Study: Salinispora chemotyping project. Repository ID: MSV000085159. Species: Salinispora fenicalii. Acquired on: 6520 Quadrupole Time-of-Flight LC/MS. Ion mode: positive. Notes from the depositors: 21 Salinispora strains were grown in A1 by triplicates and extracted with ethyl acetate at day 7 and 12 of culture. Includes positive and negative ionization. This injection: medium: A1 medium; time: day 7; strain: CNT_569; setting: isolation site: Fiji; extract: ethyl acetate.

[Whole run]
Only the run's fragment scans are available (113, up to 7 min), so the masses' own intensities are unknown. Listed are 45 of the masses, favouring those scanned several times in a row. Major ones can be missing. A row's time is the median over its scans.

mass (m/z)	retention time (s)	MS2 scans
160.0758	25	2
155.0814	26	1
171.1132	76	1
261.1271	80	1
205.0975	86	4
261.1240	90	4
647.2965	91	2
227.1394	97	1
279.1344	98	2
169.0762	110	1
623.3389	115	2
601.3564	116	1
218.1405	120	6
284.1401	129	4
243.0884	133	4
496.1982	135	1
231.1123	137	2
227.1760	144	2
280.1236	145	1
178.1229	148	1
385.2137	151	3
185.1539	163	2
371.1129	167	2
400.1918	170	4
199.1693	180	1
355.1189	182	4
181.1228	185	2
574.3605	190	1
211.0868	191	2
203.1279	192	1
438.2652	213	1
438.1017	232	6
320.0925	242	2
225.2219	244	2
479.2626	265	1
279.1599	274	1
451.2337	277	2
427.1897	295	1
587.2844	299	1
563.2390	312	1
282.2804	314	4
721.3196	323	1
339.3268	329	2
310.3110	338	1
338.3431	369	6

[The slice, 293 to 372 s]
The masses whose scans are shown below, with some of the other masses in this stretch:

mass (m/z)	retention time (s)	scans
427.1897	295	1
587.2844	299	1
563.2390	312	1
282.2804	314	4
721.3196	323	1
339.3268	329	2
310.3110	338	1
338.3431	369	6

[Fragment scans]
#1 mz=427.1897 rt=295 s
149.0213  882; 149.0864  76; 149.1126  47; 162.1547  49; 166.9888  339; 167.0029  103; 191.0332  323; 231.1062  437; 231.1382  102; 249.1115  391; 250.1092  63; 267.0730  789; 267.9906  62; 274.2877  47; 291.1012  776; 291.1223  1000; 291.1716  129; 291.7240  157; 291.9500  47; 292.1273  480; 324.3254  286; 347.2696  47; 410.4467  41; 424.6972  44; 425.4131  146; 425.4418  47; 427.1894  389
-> Not annotated.

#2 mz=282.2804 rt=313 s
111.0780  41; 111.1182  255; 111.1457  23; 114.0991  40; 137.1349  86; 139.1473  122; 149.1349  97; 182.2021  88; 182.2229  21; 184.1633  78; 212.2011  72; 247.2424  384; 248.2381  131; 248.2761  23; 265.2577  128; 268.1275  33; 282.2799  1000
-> Tentatively the lipid FA 18:1 amide (C18H35NO, [M+H]+). Confidence 0.60.
Annotated peaks:
m/z 139.1473 C10H19+ loss of C8H17NO
m/z 212.2011 C13H26NO+ loss of C5H10
m/z 247.2424 C18H31+ loss of H2O + NH3
m/z 248.2381 C17H30N+
m/z 282.2799 precursor

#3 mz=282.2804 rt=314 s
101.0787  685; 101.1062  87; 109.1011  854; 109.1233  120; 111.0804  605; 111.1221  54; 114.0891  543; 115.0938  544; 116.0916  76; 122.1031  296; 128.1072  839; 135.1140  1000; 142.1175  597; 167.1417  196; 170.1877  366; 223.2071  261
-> Ion C18H36NO+, likely [M+H]+ of C18H35NO; structure open. Some main peaks are unassigned, so the spectrum may be mixed.

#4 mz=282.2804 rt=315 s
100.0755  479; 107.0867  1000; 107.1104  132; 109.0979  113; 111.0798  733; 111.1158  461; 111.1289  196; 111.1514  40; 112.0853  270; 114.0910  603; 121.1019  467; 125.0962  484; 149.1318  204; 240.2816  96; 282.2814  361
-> The ion is C18H36NO+. Confidence 0.99. Likely class: Fatty Acyls.
Annotated peaks:
m/z 100.0755 C5H10NO+ loss of C13H26
m/z 111.0798 C7H11O+ loss of C11H25N
m/z 111.1158 C8H15+ loss of C10H21NO
m/z 114.0910 C6H12NO+ loss of C12H24
m/z 121.1019 C9H13+
m/z 125.0962 C8H13O+ loss of C10H23N
m/z 149.1318 C11H17+
m/z 282.2814 precursor

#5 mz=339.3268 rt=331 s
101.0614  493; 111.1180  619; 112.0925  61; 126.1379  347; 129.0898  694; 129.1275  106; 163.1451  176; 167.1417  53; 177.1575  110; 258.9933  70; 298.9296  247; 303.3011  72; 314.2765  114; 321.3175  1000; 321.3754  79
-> Ion formula probably C22H43O2+. This scan alone may not settle the call.

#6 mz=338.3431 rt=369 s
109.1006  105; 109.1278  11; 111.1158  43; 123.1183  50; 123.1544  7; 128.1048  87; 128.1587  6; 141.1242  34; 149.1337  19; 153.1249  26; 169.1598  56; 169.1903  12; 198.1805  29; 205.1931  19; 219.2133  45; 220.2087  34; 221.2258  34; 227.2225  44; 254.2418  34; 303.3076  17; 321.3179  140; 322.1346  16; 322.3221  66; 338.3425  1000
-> Ion C22H44NO+, likely [M+H]+ of C22H43NO; structure open.

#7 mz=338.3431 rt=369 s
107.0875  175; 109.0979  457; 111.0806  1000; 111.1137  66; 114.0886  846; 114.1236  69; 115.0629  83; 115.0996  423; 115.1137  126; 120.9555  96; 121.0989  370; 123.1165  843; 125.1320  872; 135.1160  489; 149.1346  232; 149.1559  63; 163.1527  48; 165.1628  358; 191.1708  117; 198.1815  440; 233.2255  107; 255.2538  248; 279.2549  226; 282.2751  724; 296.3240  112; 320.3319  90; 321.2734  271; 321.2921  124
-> The ion is C22H44NO+.

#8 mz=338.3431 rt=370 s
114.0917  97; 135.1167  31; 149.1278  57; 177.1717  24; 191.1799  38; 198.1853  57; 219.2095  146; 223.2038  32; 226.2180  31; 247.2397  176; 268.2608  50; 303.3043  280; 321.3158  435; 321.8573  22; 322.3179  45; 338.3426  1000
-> Ion C22H44NO+, likely [M+H]+ of C22H43NO; structure open. Confidence 0.90.
Annotated peaks:
m/z 114.0917 C6H12NO+
m/z 135.1167 C10H15+
m/z 198.1853 C12H24NO+ loss of C10H20
m/z 223.2038 C15H27O+ loss of C7H17N
m/z 303.3043 C22H39+ loss of H2O + NH3
m/z 321.3158 C22H41O+ loss of NH3
m/z 338.3426 precursor

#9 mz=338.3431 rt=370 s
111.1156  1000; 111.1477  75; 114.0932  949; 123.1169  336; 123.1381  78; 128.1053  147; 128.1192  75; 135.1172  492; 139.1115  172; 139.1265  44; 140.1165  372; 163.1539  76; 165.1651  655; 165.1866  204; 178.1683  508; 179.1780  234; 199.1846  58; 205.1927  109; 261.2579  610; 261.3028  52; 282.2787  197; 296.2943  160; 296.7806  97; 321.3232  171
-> Ion formula probably C22H44NO+. Confidence 0.83.
Annotated peaks:
m/z 111.1156 C8H15+
m/z 123.1169 C9H15+
m/z 135.1172 C10H15+
m/z 139.1115 C9H15O+ loss of C13H29N
m/z 179.1780 C13H23+ loss of C9H21NO
m/z 261.2579 C19H33+
m/z 282.2787 C18H36NO+ loss of C4H8
m/z 296.2943 C19H38NO+ loss of C3H6

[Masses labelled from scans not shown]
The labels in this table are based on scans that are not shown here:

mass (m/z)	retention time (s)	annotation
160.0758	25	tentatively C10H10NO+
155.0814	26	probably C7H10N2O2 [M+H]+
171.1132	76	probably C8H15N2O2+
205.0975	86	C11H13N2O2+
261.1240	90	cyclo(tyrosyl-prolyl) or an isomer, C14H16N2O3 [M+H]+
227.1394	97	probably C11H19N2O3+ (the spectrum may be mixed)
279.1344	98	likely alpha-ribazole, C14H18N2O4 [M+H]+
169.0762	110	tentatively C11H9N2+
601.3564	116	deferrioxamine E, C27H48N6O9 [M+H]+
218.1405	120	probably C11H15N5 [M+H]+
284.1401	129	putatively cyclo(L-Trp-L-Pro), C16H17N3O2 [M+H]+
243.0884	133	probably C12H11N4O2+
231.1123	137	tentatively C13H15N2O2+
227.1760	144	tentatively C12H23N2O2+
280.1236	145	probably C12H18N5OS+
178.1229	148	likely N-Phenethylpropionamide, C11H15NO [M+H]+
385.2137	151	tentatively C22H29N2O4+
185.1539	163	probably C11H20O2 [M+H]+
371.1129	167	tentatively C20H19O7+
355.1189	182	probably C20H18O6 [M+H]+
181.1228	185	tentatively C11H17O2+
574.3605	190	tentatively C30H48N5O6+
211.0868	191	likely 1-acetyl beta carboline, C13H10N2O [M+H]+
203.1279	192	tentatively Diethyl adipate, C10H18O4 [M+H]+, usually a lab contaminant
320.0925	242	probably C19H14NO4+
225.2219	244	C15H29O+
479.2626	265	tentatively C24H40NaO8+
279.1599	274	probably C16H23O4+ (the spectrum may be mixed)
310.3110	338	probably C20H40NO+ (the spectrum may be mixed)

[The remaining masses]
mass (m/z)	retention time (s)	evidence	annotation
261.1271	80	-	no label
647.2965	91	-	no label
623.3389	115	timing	probably [M+Na]+ of the molecule that gives 601.3564 (deferrioxamine E)
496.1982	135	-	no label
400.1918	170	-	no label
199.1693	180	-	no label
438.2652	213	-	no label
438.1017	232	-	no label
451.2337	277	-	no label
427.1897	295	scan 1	no label
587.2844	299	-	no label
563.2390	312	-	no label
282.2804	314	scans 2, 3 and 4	tentatively FA 18:1 amide, C18H35NO [M+H]+, usually a lab contaminant
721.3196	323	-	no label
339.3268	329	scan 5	tentatively C22H43O2+
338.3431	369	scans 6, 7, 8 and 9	probably C22H43NO [M+H]+

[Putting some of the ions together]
- At 116 s, 2 masses probably come from one molecule, deferrioxamine E (C27H48N6O9): 601.3564 [M+H]+ and 623.3389 [M+Na]+.